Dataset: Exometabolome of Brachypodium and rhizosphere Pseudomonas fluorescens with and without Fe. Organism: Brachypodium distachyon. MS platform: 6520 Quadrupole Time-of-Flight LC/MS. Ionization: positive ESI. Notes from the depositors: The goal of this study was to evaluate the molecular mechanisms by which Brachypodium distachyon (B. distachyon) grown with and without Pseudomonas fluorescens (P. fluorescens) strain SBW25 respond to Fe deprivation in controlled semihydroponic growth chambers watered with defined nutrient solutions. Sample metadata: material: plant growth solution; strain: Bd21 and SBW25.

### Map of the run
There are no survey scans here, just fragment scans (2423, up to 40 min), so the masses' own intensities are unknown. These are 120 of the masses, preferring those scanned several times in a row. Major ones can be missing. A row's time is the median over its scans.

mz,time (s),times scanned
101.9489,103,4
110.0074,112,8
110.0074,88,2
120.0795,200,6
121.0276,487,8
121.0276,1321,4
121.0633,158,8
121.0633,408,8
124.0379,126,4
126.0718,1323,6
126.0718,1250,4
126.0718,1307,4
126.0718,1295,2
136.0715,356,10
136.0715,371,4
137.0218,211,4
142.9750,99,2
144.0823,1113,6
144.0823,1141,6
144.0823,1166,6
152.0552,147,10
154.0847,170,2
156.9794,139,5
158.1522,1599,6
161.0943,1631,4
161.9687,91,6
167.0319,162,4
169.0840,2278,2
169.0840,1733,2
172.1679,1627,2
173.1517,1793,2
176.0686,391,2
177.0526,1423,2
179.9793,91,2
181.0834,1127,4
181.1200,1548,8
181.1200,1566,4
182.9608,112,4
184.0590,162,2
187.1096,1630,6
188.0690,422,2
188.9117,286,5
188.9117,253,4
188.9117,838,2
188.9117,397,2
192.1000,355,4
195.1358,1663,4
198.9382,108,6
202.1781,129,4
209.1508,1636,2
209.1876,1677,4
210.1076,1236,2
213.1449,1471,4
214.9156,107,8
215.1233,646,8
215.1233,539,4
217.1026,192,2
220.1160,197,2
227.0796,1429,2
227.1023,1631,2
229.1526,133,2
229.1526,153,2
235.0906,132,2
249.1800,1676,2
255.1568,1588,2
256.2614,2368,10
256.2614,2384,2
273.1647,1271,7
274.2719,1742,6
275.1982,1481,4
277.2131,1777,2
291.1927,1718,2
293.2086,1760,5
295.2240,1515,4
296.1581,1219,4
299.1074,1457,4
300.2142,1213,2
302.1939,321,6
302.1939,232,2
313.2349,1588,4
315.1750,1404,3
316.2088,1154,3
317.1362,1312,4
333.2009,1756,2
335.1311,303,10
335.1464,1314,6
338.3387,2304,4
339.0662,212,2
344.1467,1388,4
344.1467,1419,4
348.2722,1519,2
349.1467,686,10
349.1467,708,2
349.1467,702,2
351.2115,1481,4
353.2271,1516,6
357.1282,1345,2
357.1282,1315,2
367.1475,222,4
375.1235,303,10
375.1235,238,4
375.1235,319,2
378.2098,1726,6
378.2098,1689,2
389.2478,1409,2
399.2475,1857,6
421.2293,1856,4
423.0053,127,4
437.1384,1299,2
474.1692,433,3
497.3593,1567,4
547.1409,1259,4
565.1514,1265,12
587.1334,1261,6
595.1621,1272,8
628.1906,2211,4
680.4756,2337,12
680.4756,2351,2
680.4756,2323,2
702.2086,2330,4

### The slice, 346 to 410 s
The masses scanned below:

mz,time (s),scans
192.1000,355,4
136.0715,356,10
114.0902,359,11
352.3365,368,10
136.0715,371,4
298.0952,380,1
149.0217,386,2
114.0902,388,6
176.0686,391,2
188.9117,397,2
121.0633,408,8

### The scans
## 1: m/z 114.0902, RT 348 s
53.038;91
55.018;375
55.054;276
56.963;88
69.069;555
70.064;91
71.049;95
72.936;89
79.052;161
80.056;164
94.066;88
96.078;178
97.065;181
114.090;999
[M+H]+ of C6H11NO, probably Caprolactam, OC1=NCCCCC1.
Chance of each structure for C6H11NO [M+H]+: Caprolactam, OC1=NCCCCC1 0.77 | 6-methylpiperidin-2-one, CC1CCCC(=O)N1 0.03 | something else 0.20
Annotated peaks: 53.038 = C4H5+ (loss of C2H7NO) | 55.018 = C3H3O+ (loss of C3H9N) | 55.054 = C4H7+ (loss of C2H5NO) | 69.069 = C5H9+ (loss of CH3NO) | 70.064 = C4H8N+ (loss of C2H4O) | 71.049 = C4H7O+ (loss of C2H5N) | 97.065 = C6H9O+ (loss of NH3) | 114.090 = C6H12NO+ precursor

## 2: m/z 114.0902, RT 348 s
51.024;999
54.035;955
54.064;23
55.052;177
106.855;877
Composition C6H12NO+; not identified further. This scan alone may not settle the call.

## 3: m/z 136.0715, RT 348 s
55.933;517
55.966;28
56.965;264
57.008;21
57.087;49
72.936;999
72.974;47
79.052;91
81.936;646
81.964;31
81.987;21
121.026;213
Ion formula probably C6H11NNaO+. Another ion of the same compound would help confirm this. Much of the strong signal is not assigned to this ion.

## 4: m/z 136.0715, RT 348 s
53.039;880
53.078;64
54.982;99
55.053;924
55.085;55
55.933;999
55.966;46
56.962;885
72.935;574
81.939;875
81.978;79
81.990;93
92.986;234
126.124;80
Small ions: 55.053 C4H7+, 53.039 C4H5+. Formula: undetermined. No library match.

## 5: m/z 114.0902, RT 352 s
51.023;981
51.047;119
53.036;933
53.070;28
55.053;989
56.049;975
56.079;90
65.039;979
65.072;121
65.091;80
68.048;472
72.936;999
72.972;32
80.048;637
Ion formula probably C6H12NO+. This scan alone may not settle the call. Much of the strong signal is not assigned to this ion.

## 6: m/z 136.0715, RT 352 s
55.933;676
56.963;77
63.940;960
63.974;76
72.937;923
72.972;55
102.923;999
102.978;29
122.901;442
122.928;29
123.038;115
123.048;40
Ion formula probably C6H11NNaO+. Another ion of the same compound would help confirm this. Much of the strong signal is not assigned to this ion.

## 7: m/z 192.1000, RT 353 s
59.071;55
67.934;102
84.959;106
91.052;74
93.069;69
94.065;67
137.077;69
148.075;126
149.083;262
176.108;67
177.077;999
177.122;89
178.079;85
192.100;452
Composition C11H14NO2+; not identified further. This scan alone may not settle the call.
Annotated peaks: 93.069 = C7H9+ (loss of C4H5NO2) | 94.065 = C6H8N+ (loss of C5H6O2) | 148.075 = C9H10NO+ (loss of C2H4O) | 149.083 = C9H11NO+• | 177.077 = C10H11NO2+• | 192.100 = C11H14NO2+ precursor

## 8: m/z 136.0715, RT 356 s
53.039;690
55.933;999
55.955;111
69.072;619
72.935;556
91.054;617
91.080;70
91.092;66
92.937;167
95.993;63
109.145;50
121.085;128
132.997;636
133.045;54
Ion formula probably C6H11NNaO+. Another ion of the same compound would help confirm this. Much of the strong signal is not assigned to this ion.

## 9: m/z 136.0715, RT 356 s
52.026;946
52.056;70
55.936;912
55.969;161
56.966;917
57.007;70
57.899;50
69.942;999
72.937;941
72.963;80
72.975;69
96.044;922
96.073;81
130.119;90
Ion formula probably C6H11NNaO+. Another ion of the same compound would help confirm this. Much of the strong signal is not assigned to this ion.

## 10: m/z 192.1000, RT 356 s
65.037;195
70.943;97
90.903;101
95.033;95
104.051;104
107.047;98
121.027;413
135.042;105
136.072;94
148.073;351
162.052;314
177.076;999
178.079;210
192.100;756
Composition C11H14NO2+; not identified further. This scan alone may not settle the call.
Annotated peaks: 65.037 = C5H5+ | 121.027 = C7H5O2+ (loss of C4H9N) | 177.076 = C10H11NO2+• | 192.100 = C11H14NO2+ precursor

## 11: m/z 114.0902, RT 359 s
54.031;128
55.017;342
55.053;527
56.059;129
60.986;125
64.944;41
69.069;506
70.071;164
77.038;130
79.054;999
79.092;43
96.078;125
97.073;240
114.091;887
Composition C6H12NO+; not identified further. This scan alone may not settle the call.
Annotated peaks: 55.017 = C3H3O+ (loss of C3H9N) | 55.053 = C4H7+ (loss of C2H5NO) | 69.069 = C5H9+ (loss of CH3NO) | 79.054 = C6H7+ (loss of H2O + NH3) | 114.091 = C6H12NO+ precursor

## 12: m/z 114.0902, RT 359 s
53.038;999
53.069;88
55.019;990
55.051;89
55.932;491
Ion formula probably C6H12NO+. This scan alone may not settle the call.

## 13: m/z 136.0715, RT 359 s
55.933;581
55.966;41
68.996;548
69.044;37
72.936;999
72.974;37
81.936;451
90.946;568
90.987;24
Ion formula probably C6H11NNaO+. Another ion of the same compound would help confirm this. Much of the strong signal is not assigned to this ion.

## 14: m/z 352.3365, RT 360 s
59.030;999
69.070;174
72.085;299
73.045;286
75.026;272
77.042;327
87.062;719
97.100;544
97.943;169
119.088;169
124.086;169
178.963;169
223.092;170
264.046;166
Small ions: 97.100 C7H13+, 69.070 C5H9+. Formula: undetermined. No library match.

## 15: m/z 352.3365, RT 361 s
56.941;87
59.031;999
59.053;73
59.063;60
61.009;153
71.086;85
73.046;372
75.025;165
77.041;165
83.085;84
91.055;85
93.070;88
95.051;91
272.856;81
Small ions: 93.070 C7H9+, 83.085 C6H11+, 71.086 C5H11+. Formula: undetermined. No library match.

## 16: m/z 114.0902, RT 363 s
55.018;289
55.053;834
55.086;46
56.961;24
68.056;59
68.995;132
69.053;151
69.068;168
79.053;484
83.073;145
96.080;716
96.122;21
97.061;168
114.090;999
Tentatively Caprolactam, OC1=NCCCCC1 (C6H11NO, [M+H]+).
Chance of each structure for C6H11NO [M+H]+: Caprolactam, OC1=NCCCCC1 0.69 | Cyclohexanone oxime, ON=C1CCCCC1 0.07 | something else 0.24
Annotated peaks: 55.018 = C3H3O+ (loss of C3H9N) | 55.053 = C4H7+ (loss of C2H5NO) | 79.053 = C6H7+ (loss of H2O + NH3) | 96.080 = C6H10N+ (loss of H2O) | 114.090 = C6H12NO+ precursor

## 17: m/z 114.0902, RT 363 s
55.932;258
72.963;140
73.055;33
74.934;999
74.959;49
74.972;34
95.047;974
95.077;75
Ion formula probably C6H12NO+. Much of the strong signal is not assigned to this ion.

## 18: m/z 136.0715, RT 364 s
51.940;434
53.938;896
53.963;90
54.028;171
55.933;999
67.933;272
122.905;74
Ion formula probably C6H11NNaO+. Another ion of the same compound would help confirm this. Much of the strong signal is not assigned to this ion.

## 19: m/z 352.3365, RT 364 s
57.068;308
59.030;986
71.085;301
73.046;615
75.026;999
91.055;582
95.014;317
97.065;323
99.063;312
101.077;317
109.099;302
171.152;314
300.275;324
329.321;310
Small ions: 97.065 C6H9O+, 71.085 C5H11+. Formula: undetermined. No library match.

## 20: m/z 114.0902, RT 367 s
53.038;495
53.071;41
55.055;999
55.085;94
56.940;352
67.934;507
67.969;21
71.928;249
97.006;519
Composition C6H12NO+; not identified further. Much of the strong signal is not assigned to this ion.

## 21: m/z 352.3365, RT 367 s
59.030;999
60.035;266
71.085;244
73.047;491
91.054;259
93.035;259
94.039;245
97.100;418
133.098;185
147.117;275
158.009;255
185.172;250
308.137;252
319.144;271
Small ions: 97.100 C7H13+, 94.039 C4H4N3+, 91.054 C7H7+, 71.085 C5H11+. Formula: undetermined. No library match.

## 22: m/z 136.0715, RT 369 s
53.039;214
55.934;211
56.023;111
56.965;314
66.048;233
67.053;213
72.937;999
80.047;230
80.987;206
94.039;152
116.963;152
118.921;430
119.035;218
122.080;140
Small ions: 94.039 C4H4N3+, 67.053 C5H7+. Formula: undetermined. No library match.

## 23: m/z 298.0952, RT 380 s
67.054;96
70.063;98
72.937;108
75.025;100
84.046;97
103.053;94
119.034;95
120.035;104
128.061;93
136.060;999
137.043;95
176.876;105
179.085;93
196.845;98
C11H16N5O3S+; most likely C11H15N5O3S as [M+H]+. No structure assigned.
Chance of each structure for C11H15N5O3S [M+H]+: 5'-methylthioadenosine, CSCC1OC(n2cnc3c(N)ncnc32)C(O)C1O 0.09 | CSC1C(O)C(CO)OC1n1cnc2c(N)ncnc21 0.05 | something else 0.86
Annotated peaks: 67.054 = C5H7+ | 75.025 = C3H7S+ | 103.053 = C8H7+ | 119.034 = C5H3N4+ | 136.060 = C5H6N5+

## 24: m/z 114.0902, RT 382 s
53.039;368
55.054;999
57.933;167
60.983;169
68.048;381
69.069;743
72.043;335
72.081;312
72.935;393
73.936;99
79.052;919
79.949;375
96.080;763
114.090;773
C6H12NO+; most likely C6H11NO as [M+H]+. No structure assigned. This scan alone may not settle the call.
Chance of each structure for C6H11NO [M+H]+: Caprolactam, OC1=NCCCCC1 0.36 | something else 0.64
Annotated peaks: 55.054 = C4H7+ (loss of C2H5NO) | 68.048 = C4H6N+ (loss of C2H6O) | 69.069 = C5H9+ (loss of CH3NO) | 72.081 = C4H10N+ (loss of C2H2O) | 96.080 = C6H10N+ (loss of H2O) | 114.090 = C6H12NO+ precursor

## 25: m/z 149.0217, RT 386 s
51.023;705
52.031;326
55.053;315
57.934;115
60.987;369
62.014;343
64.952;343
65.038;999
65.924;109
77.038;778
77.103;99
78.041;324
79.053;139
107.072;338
Ion formula probably C8H5O3+.
Annotated peaks: 51.023 = C4H3+ (loss of C4H2O3) | 65.038 = C5H5+ (loss of C3O3) | 77.038 = C6H5+ (loss of C2O3)

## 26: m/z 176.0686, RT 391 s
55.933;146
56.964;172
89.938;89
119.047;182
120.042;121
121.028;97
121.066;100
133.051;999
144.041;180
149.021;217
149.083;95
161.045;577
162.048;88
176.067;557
Losses from the precursor: CH4O to 144.041. Formula: undetermined. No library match.

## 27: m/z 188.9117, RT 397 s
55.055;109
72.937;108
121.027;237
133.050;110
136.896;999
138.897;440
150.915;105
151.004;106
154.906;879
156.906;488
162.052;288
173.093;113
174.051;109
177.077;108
Likely inorganic or metal-containing ion.

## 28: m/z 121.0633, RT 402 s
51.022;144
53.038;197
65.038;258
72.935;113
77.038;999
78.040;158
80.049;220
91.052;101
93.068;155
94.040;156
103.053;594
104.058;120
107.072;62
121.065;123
Composition C8H9O+; not identified further. This scan alone may not settle the call.
Annotated peaks: 51.022 = C4H3+ (loss of C4H6O) | 53.038 = C4H5+ (loss of C4H4O) | 65.038 = C5H5+ (loss of C3H4O) | 77.038 = C6H5+ (loss of C2H4O) | 91.052 = C7H7+ (loss of CH2O) | 93.068 = C7H9+ (loss of CO) | 94.040 = C6H6O+• | 103.053 = C8H7+ (loss of H2O) | 121.065 = C8H9O+ precursor

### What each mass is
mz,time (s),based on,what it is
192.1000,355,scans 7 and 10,probably C11H14NO2+
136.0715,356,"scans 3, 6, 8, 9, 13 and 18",tentatively C6H11NNaO+ (the spectrum may be mixed)
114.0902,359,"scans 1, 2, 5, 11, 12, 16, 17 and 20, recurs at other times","likely Caprolactam, C6H11NO [M+H]+, usually a lab contaminant (perhaps background, or a peak's tail)"
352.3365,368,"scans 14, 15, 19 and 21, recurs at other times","unknown (perhaps background, or a peak's tail)"
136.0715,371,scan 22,unknown
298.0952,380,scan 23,probably C11H15N5O3S [M+H]+
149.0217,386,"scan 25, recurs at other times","tentatively C8H5O3+ (perhaps background, or a peak's tail)"
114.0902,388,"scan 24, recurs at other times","probably C6H11NO [M+H]+ (perhaps background, or a peak's tail)"
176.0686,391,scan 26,unknown
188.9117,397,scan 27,probably an inorganic or metal-containing ion
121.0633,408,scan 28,probably C8H9O+